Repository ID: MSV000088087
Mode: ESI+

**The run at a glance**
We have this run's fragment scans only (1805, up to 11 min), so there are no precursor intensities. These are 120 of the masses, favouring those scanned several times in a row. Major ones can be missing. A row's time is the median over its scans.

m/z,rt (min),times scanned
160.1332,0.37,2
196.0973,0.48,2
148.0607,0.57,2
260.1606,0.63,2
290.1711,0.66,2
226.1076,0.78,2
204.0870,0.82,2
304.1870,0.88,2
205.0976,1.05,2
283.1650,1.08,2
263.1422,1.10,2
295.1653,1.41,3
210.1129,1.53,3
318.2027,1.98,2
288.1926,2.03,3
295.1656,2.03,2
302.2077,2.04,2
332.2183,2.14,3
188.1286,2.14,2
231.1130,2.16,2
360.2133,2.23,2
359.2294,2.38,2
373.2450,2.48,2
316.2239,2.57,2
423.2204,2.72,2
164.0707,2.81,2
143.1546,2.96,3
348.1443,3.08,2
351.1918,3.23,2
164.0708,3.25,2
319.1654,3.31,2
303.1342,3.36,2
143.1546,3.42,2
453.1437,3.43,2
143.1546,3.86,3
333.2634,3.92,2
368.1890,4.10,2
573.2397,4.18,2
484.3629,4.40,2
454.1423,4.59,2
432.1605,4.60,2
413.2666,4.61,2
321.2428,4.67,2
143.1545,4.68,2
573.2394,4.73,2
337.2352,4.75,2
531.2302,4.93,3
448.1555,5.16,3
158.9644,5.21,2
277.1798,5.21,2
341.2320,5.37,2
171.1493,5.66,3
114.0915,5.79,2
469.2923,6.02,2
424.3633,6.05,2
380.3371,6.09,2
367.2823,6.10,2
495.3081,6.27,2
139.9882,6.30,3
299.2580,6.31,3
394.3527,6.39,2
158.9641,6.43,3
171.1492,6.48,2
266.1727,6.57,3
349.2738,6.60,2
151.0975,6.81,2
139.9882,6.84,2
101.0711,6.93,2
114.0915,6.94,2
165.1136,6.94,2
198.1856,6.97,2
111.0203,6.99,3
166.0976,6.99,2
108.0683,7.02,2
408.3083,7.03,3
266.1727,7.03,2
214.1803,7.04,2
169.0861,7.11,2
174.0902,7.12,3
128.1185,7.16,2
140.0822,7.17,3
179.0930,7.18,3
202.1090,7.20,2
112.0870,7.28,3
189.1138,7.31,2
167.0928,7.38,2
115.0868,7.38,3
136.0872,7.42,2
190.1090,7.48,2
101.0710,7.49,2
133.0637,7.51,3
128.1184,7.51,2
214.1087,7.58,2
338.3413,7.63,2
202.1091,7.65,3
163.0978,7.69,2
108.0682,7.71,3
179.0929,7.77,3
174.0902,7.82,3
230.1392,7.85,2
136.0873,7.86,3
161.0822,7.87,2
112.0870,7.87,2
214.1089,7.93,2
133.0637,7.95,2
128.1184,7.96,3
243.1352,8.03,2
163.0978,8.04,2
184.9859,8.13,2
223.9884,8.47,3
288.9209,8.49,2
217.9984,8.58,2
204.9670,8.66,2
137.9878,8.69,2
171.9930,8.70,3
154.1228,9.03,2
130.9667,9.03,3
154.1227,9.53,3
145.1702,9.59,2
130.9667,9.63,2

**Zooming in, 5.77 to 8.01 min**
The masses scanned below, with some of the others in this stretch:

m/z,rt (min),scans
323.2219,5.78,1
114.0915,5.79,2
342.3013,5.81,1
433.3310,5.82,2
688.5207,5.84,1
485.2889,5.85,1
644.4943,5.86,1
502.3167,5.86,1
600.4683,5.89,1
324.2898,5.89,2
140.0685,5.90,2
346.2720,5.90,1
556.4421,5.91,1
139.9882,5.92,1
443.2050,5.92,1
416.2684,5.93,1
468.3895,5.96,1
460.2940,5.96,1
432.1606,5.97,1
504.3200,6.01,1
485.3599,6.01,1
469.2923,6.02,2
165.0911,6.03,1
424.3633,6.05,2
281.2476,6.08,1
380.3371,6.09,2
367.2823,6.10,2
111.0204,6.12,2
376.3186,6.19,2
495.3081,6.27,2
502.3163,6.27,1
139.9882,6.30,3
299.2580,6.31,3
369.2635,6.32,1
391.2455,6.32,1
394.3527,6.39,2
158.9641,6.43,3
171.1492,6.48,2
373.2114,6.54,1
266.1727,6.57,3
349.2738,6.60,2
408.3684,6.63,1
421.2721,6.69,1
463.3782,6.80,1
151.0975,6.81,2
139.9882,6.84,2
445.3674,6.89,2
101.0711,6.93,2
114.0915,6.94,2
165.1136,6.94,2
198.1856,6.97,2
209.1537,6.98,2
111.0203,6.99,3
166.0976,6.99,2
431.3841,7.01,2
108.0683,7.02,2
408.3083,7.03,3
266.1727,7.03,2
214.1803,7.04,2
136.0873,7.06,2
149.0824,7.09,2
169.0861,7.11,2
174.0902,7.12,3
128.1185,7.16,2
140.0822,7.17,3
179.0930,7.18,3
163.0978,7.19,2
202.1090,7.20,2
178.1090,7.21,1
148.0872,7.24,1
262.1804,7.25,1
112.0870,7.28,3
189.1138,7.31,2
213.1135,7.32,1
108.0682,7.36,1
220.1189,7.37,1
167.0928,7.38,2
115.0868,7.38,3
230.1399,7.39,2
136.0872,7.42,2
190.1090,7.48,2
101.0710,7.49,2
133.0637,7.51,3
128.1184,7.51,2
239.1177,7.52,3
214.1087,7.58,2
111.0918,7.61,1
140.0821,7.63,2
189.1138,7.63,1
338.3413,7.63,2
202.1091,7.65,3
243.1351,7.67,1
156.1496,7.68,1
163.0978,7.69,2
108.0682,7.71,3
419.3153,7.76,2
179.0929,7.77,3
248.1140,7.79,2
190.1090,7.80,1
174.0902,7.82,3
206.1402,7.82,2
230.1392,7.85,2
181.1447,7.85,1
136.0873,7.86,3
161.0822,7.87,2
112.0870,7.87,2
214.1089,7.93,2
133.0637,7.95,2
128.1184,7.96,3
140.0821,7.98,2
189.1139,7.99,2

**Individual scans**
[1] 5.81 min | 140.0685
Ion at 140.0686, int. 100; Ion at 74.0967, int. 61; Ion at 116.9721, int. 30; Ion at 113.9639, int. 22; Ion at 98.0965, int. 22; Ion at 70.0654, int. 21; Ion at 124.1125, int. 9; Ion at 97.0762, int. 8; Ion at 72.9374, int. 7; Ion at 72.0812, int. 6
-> Low-mass fragments fit 72.0812 C4H10N+, 70.0654 C4H8N+. Formula: undetermined. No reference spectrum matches.

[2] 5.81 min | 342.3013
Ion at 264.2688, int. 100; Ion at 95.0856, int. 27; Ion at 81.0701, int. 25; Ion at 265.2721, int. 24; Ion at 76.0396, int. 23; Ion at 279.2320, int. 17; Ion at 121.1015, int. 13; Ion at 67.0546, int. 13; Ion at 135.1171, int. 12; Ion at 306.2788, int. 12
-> Probably Cer 20:1;O2, C20H39NO3, as [M+H]+. Estimated probability 0.76.
Assigned peaks:
- 306.2788 C20H36NO+ loss of 2 H2O
- 279.2320 C18H31O2+
- 264.2688 C18H34N+ loss of C2H6O3
- 135.1171 C10H15+
- 121.1015 C9H13+
- 95.0856 C7H11+
- 81.0701 C6H9+
- 76.0396 C2H6NO2+
- 67.0546 C5H7+

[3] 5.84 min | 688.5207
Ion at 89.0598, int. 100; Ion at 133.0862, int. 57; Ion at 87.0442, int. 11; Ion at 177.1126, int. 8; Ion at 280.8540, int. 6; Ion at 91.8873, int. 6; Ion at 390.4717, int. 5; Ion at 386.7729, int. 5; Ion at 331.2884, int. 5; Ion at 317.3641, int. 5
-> Likely formula C34H70O12 ([M+NH4]+, ion C34H74NO12+). Estimated probability 0.84. Likely class: Organooxygen compounds.
Assigned peaks:
- 177.1126 C8H17O4+
- 133.0862 C6H13O3+
- 89.0598 C4H9O2+
- 87.0442 C4H7O2+
Structure candidates for C34H70O12 [M+NH4]+, most likely first:
- 0.36 CCCCCCCCCCCCOCCOCCOCCOCCOCCOCCOCCOCCOCCOCCOCCO
- 0.04 CCCCCCCCCCC(C)OCCOCCOCCOCCOCCOCCOCCOCCOCCOCCOCCO (in silico)
- 0.60 not listed

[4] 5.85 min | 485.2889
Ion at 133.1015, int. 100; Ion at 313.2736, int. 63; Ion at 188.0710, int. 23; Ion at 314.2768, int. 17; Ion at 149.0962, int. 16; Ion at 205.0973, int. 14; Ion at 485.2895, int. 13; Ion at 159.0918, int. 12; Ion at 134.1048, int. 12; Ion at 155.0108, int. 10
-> A weak lead: LPG 16:0, C22H45O9P, [M+H]+. A better scan would help confirm this. Estimated probability 0.55.
Assigned peaks:
- 485.2895 C22H46O9P+ precursor
- 313.2736 C19H37O3+
- 155.0108 C3H8O5P+
- 149.0962 C10H13O+
- 133.1015 C10H13+

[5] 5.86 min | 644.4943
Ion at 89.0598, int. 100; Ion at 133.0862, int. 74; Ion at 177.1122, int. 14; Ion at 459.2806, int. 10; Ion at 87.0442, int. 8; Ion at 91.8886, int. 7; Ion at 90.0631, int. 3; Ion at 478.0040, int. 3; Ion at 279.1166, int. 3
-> Likely formula C32H66O11 ([M+NH4]+, ion C32H70NO11+). Estimated probability 0.89. Likely class: Organooxygen compounds.
Assigned peaks:
- 459.2806 C20H43O11+
- 177.1122 C8H17O4+
- 133.0862 C6H13O3+
- 89.0598 C4H9O2+
- 87.0442 C4H7O2+
Structure candidates for C32H66O11 [M+NH4]+, most likely first:
- 0.37 CCCCCCCCCCCCOCCOCCOCCOCCOCCOCCOCCOCCOCCOCCO
- 0.06 CC(C)CC(C)CC(CC(C)C)OCCOCCOCCOCCOCCOCCOCCOCCOCCOCCO
- 0.04 CCCCCCCCCCC(C)OCCOCCOCCOCCOCCOCCOCCOCCOCCOCCO (in silico)
- 0.53 not listed

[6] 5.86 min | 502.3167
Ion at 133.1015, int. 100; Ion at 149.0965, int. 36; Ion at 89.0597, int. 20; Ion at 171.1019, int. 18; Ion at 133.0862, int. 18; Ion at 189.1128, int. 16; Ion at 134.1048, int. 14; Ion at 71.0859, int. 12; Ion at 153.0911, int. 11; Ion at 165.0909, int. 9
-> [M+NH4]+ of C29H40O6; best candidate, uncertain: CCCc1ccc(C2OC(C(O)CO)C3OC(c4ccc(CCC)cc4)OC(CCC)C3O2)cc1. Estimated probability 0.55.
Assigned peaks:
- 189.1128 C9H17O4+
- 171.1019 C9H15O3+
- 165.0909 C10H13O2+
- 153.0911 C9H13O2+
- 149.0965 C10H13O+
- 133.1015 C10H13+
- 71.0859 C5H11+
Structure candidates for C29H40O6 [M+NH4]+, most likely first:
- 0.55 CCCc1ccc(C2OC(C(O)CO)C3OC(c4ccc(CCC)cc4)OC(CCC)C3O2)cc1
- 0.45 not listed

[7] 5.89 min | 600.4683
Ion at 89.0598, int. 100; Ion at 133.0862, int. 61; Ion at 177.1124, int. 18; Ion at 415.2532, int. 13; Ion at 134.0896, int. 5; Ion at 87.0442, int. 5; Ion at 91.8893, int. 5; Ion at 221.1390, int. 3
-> Likely Polidocanol, CCCCCCCCCCCCOCCOCCOCCOCCOCCOCCOCCOCCOCCO or a close isomer (C30H62O10, [M+NH4]+). Estimated probability 0.84. Likely class: Organooxygen compounds.
Assigned peaks:
- 415.2532 C18H39O10+
- 177.1124 C8H17O4+
- 133.0862 C6H13O3+
- 89.0598 C4H9O2+
- 87.0442 C4H7O2+

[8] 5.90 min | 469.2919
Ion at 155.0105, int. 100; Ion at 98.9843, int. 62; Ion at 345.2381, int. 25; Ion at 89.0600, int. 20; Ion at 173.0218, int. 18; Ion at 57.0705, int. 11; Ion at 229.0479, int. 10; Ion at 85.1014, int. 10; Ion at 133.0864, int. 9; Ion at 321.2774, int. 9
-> A weak lead: LPG O-16:1, C22H45O8P, [M+H]+. Estimated probability 0.56.
Assigned peaks:
- 229.0479 C6H14O7P+
- 173.0218 C3H10O6P+
- 155.0105 C3H8O5P+
- 133.0864 C6H13O3+
- 98.9843 H4O4P+
- 89.0600 C4H9O2+
- 85.1014 C6H13+
- 57.0705 C4H9+

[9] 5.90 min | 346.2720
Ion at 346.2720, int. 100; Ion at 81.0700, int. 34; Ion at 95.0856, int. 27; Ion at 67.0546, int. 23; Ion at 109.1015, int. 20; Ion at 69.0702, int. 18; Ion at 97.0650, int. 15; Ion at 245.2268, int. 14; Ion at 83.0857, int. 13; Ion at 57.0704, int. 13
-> A weak lead: NAE 18:2, C20H37NO2, [M+Na]+. This ion alone may not settle the call. Estimated probability 0.62.
Assigned peaks:
- 346.2720 C20H37NNaO2+ precursor
- 245.2268 C18H29+
- 109.1015 C8H13+
- 97.0650 C6H9O+
- 95.0856 C7H11+
- 83.0857 C6H11+
- 81.0700 C6H9+
- 69.0702 C5H9+
- 67.0546 C5H7+
- 57.0704 C4H9+

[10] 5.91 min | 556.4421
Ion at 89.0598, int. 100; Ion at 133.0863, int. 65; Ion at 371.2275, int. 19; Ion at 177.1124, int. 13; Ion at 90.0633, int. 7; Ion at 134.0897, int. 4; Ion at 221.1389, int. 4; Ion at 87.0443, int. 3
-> Likely Octaethylene glycol monododecyl ether, CCCCCCCCCCCCOCCOCCOCCOCCOCCOCCOCCOCCO or a close isomer (C28H58O9, [M+NH4]+). Estimated probability 0.73. Likely class: Organooxygen compounds.
Assigned peaks:
- 371.2275 C16H35O9+
- 177.1124 C8H17O4+
- 133.0863 C6H13O3+
- 89.0598 C4H9O2+

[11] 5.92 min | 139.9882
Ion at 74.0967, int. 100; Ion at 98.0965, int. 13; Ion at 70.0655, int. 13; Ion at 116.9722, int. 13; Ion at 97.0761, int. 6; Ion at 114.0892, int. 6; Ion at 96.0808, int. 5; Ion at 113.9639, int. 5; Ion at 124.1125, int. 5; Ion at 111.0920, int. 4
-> Likely inorganic or metal-containing ion. A better scan would help confirm this. Estimated probability 0.78.

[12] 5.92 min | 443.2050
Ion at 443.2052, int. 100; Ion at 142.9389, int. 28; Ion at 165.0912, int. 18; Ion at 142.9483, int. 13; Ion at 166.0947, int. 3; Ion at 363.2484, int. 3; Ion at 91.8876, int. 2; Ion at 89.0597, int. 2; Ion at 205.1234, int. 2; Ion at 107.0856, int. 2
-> Mass differences fit SO3 to 363.2484. Low-mass fragments fit 107.0856 C8H11+, 89.0597 C4H9O2+. Formula: undetermined. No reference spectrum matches.

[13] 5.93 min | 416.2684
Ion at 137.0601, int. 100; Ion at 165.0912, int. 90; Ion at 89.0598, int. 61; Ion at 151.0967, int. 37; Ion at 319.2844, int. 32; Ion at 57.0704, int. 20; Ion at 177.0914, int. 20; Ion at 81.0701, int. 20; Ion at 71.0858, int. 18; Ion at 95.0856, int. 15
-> Low-mass fragments fit 165.0912 C10H13O2+, 151.0967 C6H15O4+, 137.0601 C8H9O2+, 95.0856 C7H11+, 89.0598 C4H9O2+, 81.0701 C6H9+, 71.0858 C5H11+, 57.0704 C4H9+. Formula: undetermined. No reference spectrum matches.

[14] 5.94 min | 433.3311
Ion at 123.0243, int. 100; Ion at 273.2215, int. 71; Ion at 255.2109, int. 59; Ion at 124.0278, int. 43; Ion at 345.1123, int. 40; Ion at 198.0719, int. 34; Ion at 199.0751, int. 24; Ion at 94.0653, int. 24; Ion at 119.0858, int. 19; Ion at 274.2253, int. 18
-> Best ion formula, uncertain: C27H45O4+.

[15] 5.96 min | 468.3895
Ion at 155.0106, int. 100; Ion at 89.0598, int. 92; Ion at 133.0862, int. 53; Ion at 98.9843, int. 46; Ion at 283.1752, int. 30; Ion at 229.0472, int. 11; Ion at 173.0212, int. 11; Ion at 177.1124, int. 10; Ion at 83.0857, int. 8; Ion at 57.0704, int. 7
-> Likely formula C24H50O7 ([M+NH4]+, ion C24H54NO7+). Estimated probability 0.83. Likely class: Organooxygen compounds.
Assigned peaks:
- 283.1752 C12H27O7+
- 83.0857 C6H11+
- 57.0704 C4H9+
Structure candidates for C24H50O7 [M+NH4]+, most likely first:
- 0.16 Hexaethylene glycol monododecyl ether, CCCCCCCCCCCCOCCOCCOCCOCCOCCOCCO
- 0.06 CCCCCCCC(CCCC)OCCOCCOCCOCCOCCOCCO
- 0.05 CCCCCCCCCCC(C)OCCOCCOCCOCCOCCOCCO (in silico)
- 0.73 not listed

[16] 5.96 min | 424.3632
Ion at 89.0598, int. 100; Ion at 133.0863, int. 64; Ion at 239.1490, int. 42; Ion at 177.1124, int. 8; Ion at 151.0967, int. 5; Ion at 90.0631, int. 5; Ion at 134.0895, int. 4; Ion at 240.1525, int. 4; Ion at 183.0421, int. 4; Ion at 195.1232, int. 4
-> Likely Laureth-5, CCCCCCCCCCCCOCCOCCOCCOCCOCCO or a close isomer (C22H46O6, [M+NH4]+). Estimated probability 0.78. Likely class: Organooxygen compounds.
Assigned peaks:
- 239.1490 C10H23O6+
- 151.0967 C6H15O4+
Structure candidates for C22H46O6 [M+NH4]+, most likely first:
- 0.49 Laureth-5, CCCCCCCCCCCCOCCOCCOCCOCCOCCO
- 0.17 CCCCCCCCCCC(C)OCCOCCOCCOCCOCCO
- 0.09 CCCCCCCCCC(CC)OCCOCCOCCOCCOCCO
- 0.04 CCCCCCCC(CCCC)OCCOCCOCCOCCOCCO
- 0.21 not listed

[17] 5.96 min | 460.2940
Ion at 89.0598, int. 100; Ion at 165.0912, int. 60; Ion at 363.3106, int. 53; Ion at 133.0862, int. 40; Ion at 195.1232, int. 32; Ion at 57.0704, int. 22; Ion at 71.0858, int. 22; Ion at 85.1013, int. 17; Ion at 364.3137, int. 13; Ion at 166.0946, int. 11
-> Tentatively CCCCCCCCCCCCOCCOCCOCCOCCOS(=O)(=O)O or a related isomer (C20H42O8S, [M+NH4]+). Estimated probability 0.53. Likely class: Organic sulfuric acids and derivatives.
Assigned peaks:
- 363.3106 C20H43O5+ loss of H3NO3S
- 195.1232 C8H19O5+
- 165.0912 C10H13O2+
- 133.0862 C6H13O3+
- 89.0598 C4H9O2+
- 85.1013 C6H13+
- 71.0858 C5H11+
- 57.0704 C4H9+

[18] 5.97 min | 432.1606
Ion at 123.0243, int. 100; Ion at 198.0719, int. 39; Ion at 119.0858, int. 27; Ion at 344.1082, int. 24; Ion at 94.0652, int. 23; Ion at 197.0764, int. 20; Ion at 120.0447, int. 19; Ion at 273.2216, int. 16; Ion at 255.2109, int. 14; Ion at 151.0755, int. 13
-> Best ion formula, uncertain: C26H23FNO4+. Estimated probability 0.67.
Assigned peaks:
- 198.0719 C13H9FN+
- 197.0764 C14H10F+
- 151.0755 C9H11O2+
- 123.0243 C7H4FO+
- 120.0447 C7H6NO+
- 94.0652 C6H8N+
Structure candidates, most likely first:
- 0.27 CC(C)C(=O)C1(C(=O)Nc2ccccc2)OC1(C(=O)c1ccc(F)cc1)c1ccccc1 as [M+H]+
- 0.04 CC(C)C1(O)OC(O)(c2ccc(F)cc2)C2(c3ccccc3)OC12C(=O)Nc1ccccc1 as [M+H-H2O]+
- 0.69 not listed

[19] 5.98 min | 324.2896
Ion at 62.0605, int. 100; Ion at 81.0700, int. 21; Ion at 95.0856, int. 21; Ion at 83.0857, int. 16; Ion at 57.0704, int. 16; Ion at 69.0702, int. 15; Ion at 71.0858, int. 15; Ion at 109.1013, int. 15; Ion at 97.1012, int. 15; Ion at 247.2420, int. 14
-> Elutes with scan 9, and the two masses fit one molecule, C20H37NO2, as [M+Na]+ there and [M+H]+ here. Lipid: NAE 18:2 (C20H37NO2, [M+H]+).
Assigned peaks:
- 247.2420 C18H31+ loss of C2H7NO2
- 109.1013 C8H13+
- 97.1012 C7H13+
- 95.0856 C7H11+
- 83.0857 C6H11+
- 81.0700 C6H9+
- 71.0858 C5H11+
- 69.0702 C5H9+
- 62.0605 C2H8NO+
- 57.0704 C4H9+

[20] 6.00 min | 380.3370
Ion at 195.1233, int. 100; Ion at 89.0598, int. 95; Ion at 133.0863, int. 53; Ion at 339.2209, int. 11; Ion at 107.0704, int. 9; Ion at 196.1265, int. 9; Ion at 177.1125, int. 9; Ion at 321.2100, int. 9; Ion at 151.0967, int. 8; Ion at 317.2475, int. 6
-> Tentatively 3,6,9,12-Tetraoxatetracosan-1-ol, CCCCCCCCCCCCOCCOCCOCCOCCO or a related isomer (C20H42O5, [M+NH4]+). Estimated probability 0.68. Likely class: Organooxygen compounds.
Assigned peaks:
- 195.1233 C8H19O5+
- 151.0967 C6H15O4+
- 107.0704 C4H11O3+

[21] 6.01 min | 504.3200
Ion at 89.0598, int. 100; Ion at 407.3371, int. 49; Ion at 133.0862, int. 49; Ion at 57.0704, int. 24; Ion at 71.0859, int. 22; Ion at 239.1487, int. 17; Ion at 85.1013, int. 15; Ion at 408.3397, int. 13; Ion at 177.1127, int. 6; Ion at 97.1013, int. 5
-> Likely C12-alkyl-5-ethoxy-sulfate, CCCCCCCCCCCCOCCOCCOCCOCCOCCOS(=O)(=O)O or a close isomer (C22H46O9S, [M+NH4]+). Estimated probability 0.71. Likely class: Organic sulfuric acids and derivatives.
Assigned peaks:
- 407.3371 C22H47O6+ loss of H3NO3S
- 239.1487 C10H23O6+
- 177.1127 C8H17O4+
- 133.0862 C6H13O3+
- 97.1013 C7H13+
- 89.0598 C4H9O2+
- 85.1013 C6H13+
- 71.0859 C5H11+
- 57.0704 C4H9+

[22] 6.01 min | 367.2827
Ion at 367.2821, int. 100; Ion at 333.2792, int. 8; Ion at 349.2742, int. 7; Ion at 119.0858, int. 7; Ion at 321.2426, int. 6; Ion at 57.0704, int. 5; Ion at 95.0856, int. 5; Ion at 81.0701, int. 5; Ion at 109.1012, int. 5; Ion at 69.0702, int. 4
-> Low-mass fragments fit 119.0858 C9H11+, 109.1012 C8H13+, 95.0856 C7H11+, 81.0701 C6H9+, 69.0702 C5H9+, 57.0704 C4H9+. Formula: undetermined. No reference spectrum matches.

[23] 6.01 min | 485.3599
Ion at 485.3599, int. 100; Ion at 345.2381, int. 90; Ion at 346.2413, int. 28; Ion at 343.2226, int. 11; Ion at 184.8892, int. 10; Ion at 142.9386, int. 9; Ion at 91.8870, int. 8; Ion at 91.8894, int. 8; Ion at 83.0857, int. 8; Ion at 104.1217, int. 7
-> The ion is C29H50NaO4+. This ion alone may not settle the call.

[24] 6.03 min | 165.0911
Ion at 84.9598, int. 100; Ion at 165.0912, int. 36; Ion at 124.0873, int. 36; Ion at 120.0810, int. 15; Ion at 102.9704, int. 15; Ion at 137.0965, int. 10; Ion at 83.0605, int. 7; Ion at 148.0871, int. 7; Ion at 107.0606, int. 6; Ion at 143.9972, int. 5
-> Low-mass fragments fit 148.0871 C8H10N3+, 137.0965 C9H13O+, 124.0873 C6H10N3+, 120.0810 C8H10N+, 107.0606 C6H7N2+. Formula: undetermined. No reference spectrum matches.

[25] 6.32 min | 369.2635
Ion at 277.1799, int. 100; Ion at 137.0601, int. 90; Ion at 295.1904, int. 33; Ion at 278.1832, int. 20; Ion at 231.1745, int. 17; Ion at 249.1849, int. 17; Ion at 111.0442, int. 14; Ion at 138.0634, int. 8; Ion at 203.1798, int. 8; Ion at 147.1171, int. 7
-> Best ion formula, uncertain: C21H37O5+. This ion alone may not settle the call. Estimated probability 0.70.
Assigned peaks:
- 295.1904 C17H27O4+ loss of C4H10O
- 249.1849 C16H25O2+
- 203.1798 C15H23+
- 147.1171 C11H15+
- 137.0601 C8H9O2+
- 111.0442 C6H7O2+

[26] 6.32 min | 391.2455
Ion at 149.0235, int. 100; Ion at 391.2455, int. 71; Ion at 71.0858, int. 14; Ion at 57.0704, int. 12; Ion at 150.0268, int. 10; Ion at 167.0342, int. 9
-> Best ion formula, uncertain: C21H36NaO5+. This ion alone may not settle the call. Estimated probability 0.70.
Assigned peaks:
- 391.2455 C21H36NaO5+ precursor
- 167.0342 C8H7O4+
- 149.0235 C8H5O3+
- 71.0858 C5H11+
- 57.0704 C4H9+

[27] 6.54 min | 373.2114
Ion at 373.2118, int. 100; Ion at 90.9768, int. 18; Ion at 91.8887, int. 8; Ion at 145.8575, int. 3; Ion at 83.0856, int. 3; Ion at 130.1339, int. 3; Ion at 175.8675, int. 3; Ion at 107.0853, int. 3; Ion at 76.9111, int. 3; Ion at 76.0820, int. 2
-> Low-mass fragments fit 130.1339 C6H16N3+, 107.0853 C8H11+, 83.0856 C6H11+. Formula: undetermined. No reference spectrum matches.

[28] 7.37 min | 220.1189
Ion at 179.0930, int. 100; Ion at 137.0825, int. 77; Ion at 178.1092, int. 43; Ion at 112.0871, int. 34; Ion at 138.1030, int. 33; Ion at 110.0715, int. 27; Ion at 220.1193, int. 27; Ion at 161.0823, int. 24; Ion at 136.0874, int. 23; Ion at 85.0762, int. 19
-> Best ion formula, uncertain: C10H14N5O+. Estimated probability 0.69.
Assigned peaks:
- 220.1193 C10H14N5O+ precursor
- 179.0930 C8H11N4O+ loss of C2H3N
- 178.1092 C8H12N5+ loss of C2H2O
- 161.0823 C8H9N4+ loss of C2H5NO
- 138.1030 C7H12N3+ loss of C3H2N2O
- 137.0825 C6H9N4+ loss of C4H5NO
- 136.0874 C7H10N3+ loss of C3H4N2O
- 112.0871 C5H10N3+
- 110.0715 C5H8N3+
- 85.0762 C4H9N2+

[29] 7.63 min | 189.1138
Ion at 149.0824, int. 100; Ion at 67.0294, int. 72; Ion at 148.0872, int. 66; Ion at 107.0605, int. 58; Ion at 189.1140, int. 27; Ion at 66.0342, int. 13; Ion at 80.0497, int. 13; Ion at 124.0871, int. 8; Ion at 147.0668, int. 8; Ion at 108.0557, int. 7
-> Best ion formula, uncertain: C10H13N4+. Estimated probability 0.69.
Assigned peaks:
- 189.1140 C10H13N4+ precursor
- 149.0824 C7H9N4+ loss of C3H4
- 148.0872 C8H10N3+ loss of C2H3N
- 147.0668 C7H7N4+ loss of C3H6
- 124.0871 C6H10N3+ loss of C4H3N
- 108.0557 C5H6N3+ loss of C5H7N
- 107.0605 C6H7N2+ loss of C4H6N2
- 80.0497 C5H6N+
- 67.0294 C3H3N2+
- 66.0342 C4H4N+

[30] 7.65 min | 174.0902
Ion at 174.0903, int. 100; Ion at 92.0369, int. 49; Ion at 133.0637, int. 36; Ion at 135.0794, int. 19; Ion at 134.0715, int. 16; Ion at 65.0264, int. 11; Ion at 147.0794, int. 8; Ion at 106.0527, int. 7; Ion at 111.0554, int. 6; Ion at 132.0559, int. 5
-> Mass differences fit HCN to 147.0794. Low-mass fragments fit 134.0715 C7H8N3+, 132.0559 C7H6N3+. Formula: undetermined. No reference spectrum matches.

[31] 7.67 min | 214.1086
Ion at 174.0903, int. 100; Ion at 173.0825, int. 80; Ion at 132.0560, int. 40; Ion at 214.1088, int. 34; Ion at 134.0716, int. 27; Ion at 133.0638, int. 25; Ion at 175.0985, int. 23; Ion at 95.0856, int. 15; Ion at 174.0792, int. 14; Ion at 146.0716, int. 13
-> The ion is C11H12N5+. A better scan would help confirm this. Estimated probability 0.92.
Assigned peaks:
- 214.1088 C11H12N5+ precursor
- 175.0985 C9H11N4+ loss of C2HN
- 174.0903 C9H10N4+•
- 173.0825 C9H9N4+ loss of C2H3N
- 146.0716 C8H8N3+ loss of C3H4N2
- 134.0716 C7H8N3+ loss of C4H4N2
- 133.0638 C7H7N3+•
- 132.0560 C7H6N3+ loss of C4H6N2

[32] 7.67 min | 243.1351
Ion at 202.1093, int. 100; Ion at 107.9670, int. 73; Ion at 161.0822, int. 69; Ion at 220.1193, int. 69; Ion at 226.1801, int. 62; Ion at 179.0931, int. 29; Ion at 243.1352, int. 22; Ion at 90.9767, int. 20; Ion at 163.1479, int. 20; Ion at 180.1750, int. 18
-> The ion is C12H15N6+. This ion alone may not settle the call. Much of the strong signal is not assigned to this ion.

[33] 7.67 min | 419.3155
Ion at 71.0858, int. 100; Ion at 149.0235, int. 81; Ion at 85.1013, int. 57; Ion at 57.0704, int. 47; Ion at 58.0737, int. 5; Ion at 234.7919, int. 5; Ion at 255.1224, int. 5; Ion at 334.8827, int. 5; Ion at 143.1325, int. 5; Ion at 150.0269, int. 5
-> Tentative formulas, best first: C26H43O4+ 0.85. The first would be C26H42O4 as [M+H]+. If C26H43O4+: fragment formulas: 149.0235 C8H5O3+, 85.1013 C6H13+, 71.0858 C5H11+, 57.0704 C4H9+. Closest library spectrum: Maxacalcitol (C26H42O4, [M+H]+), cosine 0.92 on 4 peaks; too weak to name it.

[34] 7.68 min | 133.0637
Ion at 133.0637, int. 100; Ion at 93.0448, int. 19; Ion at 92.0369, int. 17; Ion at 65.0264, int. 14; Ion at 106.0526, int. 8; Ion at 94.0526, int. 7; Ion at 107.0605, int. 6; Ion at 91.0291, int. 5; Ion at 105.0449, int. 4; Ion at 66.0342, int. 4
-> Mass differences fit HCN to 106.0526. Low-mass fragments fit 105.0449 C6H5N2+, 93.0448 C5H5N2+, 91.0291 C5H3N2+, 66.0342 C4H4N+. Formula: undetermined. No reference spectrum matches.

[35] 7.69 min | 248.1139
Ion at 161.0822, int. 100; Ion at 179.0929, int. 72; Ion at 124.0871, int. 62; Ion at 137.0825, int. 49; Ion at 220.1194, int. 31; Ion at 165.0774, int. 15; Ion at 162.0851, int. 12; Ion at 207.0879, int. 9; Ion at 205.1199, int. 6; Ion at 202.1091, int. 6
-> Best ion formula, uncertain: C11H14N5O2+. Estimated probability 0.61.
Assigned peaks:
- 220.1194 C10H14N5O+ loss of CO
- 207.0879 C9H11N4O2+ loss of C2H3N
- 202.1091 C10H12N5+ loss of CH2O2
- 179.0929 C8H11N4O+ loss of C3H3NO
- 165.0774 C7H9N4O+ loss of C4H5NO
- 161.0822 C8H9N4+ loss of C3H5NO2
- 137.0825 C6H9N4+
- 124.0871 C6H10N3+

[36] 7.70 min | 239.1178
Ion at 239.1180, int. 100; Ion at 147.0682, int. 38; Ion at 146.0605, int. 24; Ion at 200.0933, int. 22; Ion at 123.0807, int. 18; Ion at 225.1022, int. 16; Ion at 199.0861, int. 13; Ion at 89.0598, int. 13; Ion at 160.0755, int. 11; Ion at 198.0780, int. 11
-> Best ion formula, uncertain: C15H15N2O+. Estimated probability 0.74.
Assigned peaks:
- 239.1180 C15H15N2O+ precursor
- 225.1022 C14H13N2O+ loss of CH2
- 199.0861 C12H11N2O+ loss of C3H4
- 160.0755 C10H10NO+ loss of C5H5N
- 147.0682 C9H9NO+•
- 146.0605 C9H8NO+ loss of C6H7N
- 123.0807 C8H11O+

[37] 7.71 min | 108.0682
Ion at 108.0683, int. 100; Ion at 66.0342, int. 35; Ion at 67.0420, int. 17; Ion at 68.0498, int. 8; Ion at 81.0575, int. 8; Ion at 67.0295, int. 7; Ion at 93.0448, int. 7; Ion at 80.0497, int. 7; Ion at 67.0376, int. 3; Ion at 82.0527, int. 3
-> Mass differences fit HCN to 81.0575. Low-mass fragments fit 93.0448 C5H5N2+, 80.0497 C5H6N+, 68.0498 C4H6N+, 67.0295 C3H3N2+, 66.0342 C4H4N+. Formula: undetermined. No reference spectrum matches.

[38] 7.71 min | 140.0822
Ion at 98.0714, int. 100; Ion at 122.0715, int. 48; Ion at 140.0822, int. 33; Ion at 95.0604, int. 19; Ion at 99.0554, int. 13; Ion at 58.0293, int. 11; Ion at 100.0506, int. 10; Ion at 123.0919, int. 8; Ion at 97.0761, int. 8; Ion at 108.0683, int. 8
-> Likely formula C6H9N3O ([M+H]+, ion C6H10N3O+). Estimated probability 0.85.
Assigned peaks:
- 140.0822 C6H10N3O+ precursor
- 122.0715 C6H8N3+ loss of H2O
- 100.0506 C3H6N3O+ loss of C3H4
- 99.0554 C4H7N2O+ loss of C2H3N
- 98.0714 C4H8N3+ loss of C2H2O
- 97.0761 C5H9N2+ loss of HNCO
- 95.0604 C5H7N2+ loss of CH3NO
- 58.0293 C2H4NO+ loss of C4H6N2

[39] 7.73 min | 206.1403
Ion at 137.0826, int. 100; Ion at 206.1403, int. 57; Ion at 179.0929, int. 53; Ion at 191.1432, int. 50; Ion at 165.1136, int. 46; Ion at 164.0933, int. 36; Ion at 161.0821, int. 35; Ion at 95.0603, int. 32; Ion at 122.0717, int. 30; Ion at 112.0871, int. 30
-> Best ion formula, uncertain: C10H16N5+. Estimated probability 0.68.
Assigned peaks:
- 206.1403 C10H16N5+ precursor
- 165.1136 C8H13N4+ loss of C2H3N
- 164.0933 C7H10N5+ loss of C3H6
- 161.0821 C8H9N4+ loss of C2H7N
- 137.0826 C6H9N4+ loss of C4H7N
- 122.0717 C6H8N3+ loss of C4H8N2
- 112.0871 C5H10N3+ loss of C5H6N2
- 95.0603 C5H7N2+

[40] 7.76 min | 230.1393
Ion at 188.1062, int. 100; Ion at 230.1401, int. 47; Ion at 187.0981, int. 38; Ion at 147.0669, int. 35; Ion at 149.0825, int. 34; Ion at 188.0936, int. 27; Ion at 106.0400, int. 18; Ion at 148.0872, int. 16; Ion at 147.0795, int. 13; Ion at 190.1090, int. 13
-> Best ion formula, uncertain: C12H16N5+. This spectrum alone may not be enough to confirm it. Estimated probability 0.63.
Assigned peaks:
- 230.1401 C12H16N5+ precursor
- 190.1090 C9H12N5+ loss of C3H4
- 188.1062 C10H12N4+•
- 188.0936 C9H10N5+ loss of C3H6
- 187.0981 C10H11N4+ loss of C2H5N
- 149.0825 C7H9N4+ loss of C5H7N
- 148.0872 C8H10N3+ loss of C4H6N2
- 147.0795 C8H9N3+•
- 147.0669 C7H7N4+ loss of C5H9N
- 106.0400 C5H4N3+

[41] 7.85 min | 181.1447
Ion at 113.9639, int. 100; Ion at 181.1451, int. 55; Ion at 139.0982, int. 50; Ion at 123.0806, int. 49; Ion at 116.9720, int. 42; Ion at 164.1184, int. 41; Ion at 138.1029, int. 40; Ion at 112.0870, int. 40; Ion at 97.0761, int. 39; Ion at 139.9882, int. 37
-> The ion is C9H17N4+. A better scan would help confirm this. Estimated probability 0.96.
Assigned peaks:
- 181.1451 C9H17N4+ precursor
- 164.1184 C9H14N3+ loss of NH3
- 139.0982 C6H11N4+ loss of C3H6
- 138.1029 C7H12N3+ loss of C2H5N
- 112.0870 C5H10N3+ loss of C4H7N
- 97.0761 C5H9N2+ loss of C4H8N2

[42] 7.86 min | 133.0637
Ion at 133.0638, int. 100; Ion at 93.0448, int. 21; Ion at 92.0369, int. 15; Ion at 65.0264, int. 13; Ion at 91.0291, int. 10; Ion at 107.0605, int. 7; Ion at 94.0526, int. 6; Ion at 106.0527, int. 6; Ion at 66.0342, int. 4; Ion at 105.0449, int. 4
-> Mass differences fit HCN to 106.0527. Low-mass fragments fit 105.0449 C6H5N2+, 93.0448 C5H5N2+, 91.0291 C5H3N2+, 66.0342 C4H4N+. Formula: undetermined. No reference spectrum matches.

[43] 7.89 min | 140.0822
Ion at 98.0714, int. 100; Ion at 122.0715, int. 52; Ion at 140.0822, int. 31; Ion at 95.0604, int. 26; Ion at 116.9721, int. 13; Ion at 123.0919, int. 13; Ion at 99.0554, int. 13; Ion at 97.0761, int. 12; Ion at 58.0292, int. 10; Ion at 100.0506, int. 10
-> Likely formula C6H9N3O ([M+H]+, ion C6H10N3O+). Estimated probability 0.85.
Assigned peaks:
- 140.0822 C6H10N3O+ precursor
- 122.0715 C6H8N3+ loss of H2O
- 100.0506 C3H6N3O+ loss of C3H4
- 99.0554 C4H7N2O+ loss of C2H3N
- 98.0714 C4H8N3+ loss of C2H2O
- 97.0761 C5H9N2+ loss of HNCO
- 95.0604 C5H7N2+ loss of CH3NO
- 58.0292 C2H4NO+ loss of C4H6N2

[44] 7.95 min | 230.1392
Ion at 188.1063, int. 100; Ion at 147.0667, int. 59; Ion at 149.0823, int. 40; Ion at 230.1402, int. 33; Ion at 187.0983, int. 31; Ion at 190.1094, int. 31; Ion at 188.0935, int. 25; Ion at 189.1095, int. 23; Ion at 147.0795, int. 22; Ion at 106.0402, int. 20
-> Best ion formula, uncertain: C12H16N5+. This spectrum alone may not be enough to confirm it. Estimated probability 0.59.
Assigned peaks:
- 230.1402 C12H16N5+ precursor
- 188.1063 C10H12N4+•
- 188.0935 C9H10N5+ loss of C3H6
- 187.0983 C10H11N4+ loss of C2H5N
- 149.0823 C7H9N4+ loss of C5H7N
- 147.0795 C8H9N3+•
- 147.0667 C7H7N4+ loss of C5H9N
- 106.0402 C5H4N3+

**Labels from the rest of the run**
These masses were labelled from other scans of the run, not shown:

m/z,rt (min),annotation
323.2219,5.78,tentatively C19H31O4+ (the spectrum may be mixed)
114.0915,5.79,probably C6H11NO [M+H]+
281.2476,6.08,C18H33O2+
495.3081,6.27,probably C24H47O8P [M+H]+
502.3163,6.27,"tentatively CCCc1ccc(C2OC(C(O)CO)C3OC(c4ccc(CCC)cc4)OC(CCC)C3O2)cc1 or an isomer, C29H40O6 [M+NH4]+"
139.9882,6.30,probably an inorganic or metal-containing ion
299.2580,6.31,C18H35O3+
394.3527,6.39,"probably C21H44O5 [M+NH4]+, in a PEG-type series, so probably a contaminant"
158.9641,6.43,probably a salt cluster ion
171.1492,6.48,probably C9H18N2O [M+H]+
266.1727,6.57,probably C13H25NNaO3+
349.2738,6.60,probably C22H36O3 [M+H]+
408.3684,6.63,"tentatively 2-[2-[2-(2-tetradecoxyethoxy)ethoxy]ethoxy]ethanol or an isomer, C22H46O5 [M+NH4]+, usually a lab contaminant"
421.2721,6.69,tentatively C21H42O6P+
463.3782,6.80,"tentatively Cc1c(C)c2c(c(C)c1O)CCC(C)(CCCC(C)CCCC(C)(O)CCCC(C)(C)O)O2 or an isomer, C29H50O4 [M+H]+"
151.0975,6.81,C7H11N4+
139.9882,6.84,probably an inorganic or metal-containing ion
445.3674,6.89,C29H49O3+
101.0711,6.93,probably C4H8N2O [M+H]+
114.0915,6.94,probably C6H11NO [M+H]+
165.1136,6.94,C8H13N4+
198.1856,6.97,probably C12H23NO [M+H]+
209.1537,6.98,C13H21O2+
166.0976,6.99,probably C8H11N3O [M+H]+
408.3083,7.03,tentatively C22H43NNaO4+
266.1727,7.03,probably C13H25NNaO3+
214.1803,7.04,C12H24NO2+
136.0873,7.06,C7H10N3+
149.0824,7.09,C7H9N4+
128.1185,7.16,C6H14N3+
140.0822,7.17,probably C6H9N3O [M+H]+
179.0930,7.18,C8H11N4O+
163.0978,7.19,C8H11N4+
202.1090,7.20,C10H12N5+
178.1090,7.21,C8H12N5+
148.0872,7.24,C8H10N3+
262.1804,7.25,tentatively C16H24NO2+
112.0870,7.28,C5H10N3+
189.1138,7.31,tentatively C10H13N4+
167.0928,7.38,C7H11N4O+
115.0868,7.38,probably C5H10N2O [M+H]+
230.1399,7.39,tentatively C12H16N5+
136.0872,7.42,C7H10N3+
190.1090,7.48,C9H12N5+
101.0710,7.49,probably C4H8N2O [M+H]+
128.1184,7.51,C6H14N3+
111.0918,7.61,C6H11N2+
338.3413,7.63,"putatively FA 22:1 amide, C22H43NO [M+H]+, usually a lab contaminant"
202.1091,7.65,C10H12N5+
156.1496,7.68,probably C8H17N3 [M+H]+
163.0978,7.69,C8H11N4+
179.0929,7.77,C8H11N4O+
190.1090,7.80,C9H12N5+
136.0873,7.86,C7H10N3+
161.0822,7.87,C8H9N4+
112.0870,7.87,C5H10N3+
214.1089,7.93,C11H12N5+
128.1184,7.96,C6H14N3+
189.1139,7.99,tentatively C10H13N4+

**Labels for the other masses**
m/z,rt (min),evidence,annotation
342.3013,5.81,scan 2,"likely Cer 20:1;O2, C20H39NO3 [M+H]+"
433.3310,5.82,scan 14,tentatively C27H45O4+
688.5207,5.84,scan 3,"probably C34H70O12 [M+NH4]+, in a PEG-type series, so probably a contaminant"
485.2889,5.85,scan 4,"tentatively LPG 16:0, C22H45O9P [M+H]+"
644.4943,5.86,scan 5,"probably C32H66O11 [M+NH4]+, in a PEG-type series, so probably a contaminant"
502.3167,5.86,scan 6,"tentatively CCCc1ccc(C2OC(C(O)CO)C3OC(c4ccc(CCC)cc4)OC(CCC)C3O2)cc1, C29H40O6 [M+NH4]+"
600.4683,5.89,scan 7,"likely Polidocanol or an isomer, C30H62O10 [M+NH4]+, usually a lab contaminant"
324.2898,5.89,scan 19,"NAE 18:2, C20H37NO2 [M+H]+"
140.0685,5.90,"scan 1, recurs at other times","unlabelled (perhaps background, or a peak's tail)"
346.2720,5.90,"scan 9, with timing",probably [M+Na]+ of the molecule that gives 324.2898 (NAE 18:2)
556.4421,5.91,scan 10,"likely Octaethylene glycol monododecyl ether or an isomer, C28H58O9 [M+NH4]+, usually a lab contaminant"
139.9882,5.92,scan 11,probably an inorganic or metal-containing ion
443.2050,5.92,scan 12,unlabelled
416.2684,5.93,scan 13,unlabelled
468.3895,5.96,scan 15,"probably C24H50O7 [M+NH4]+, in a PEG-type series, so probably a contaminant"
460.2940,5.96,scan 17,"tentatively CCCCCCCCCCCCOCCOCCOCCOCCOS(=O)(=O)O or an isomer, C20H42O8S [M+NH4]+, usually a lab contaminant"
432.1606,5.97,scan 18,tentatively C26H23FNO4+
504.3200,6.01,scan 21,"likely C12-alkyl-5-ethoxy-sulfate or an isomer, C22H46O9S [M+NH4]+, usually a lab contaminant"
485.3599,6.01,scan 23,probably C29H50NaO4+
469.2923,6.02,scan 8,"tentatively LPG O-16:1, C22H45O8P [M+H]+"
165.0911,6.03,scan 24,unlabelled
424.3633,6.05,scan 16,"likely Laureth-5 or an isomer, C22H46O6 [M+NH4]+, usually a lab contaminant"
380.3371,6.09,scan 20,"tentatively 3,6,9,12-Tetraoxatetracosan-1-ol or an isomer, C20H42O5 [M+NH4]+, usually a lab contaminant"
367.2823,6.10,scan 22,unlabelled
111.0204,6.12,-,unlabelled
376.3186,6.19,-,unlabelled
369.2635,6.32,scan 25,tentatively C21H37O5+
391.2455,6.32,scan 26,tentatively C21H36NaO5+
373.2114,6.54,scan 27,unlabelled
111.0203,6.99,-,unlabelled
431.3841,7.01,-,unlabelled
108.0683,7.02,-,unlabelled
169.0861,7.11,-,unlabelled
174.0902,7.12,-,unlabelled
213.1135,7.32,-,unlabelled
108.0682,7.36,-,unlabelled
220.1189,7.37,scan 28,tentatively C10H14N5O+
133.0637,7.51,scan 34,unlabelled
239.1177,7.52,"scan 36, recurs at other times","tentatively C15H15N2O+ (perhaps background, or a peak's tail)"
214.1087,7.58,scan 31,probably C11H12N5+
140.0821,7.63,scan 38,probably C6H9N3O [M+H]+
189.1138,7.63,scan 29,tentatively C10H13N4+
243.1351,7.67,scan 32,probably C12H15N6+ (the spectrum may be mixed)
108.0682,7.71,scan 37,unlabelled
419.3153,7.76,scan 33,unlabelled
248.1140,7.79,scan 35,tentatively C11H14N5O2+
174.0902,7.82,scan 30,unlabelled
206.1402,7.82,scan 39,tentatively C10H16N5+
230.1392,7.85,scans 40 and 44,tentatively C12H16N5+
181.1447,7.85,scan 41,probably C9H17N4+
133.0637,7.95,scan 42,unlabelled
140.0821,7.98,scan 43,probably C6H9N3O [M+H]+

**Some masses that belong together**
- At 5.89 min, 2 masses probably come from one molecule, NAE 18:2 (C20H37NO2): 324.2898 [M+H]+ and 346.2720 [M+Na]+.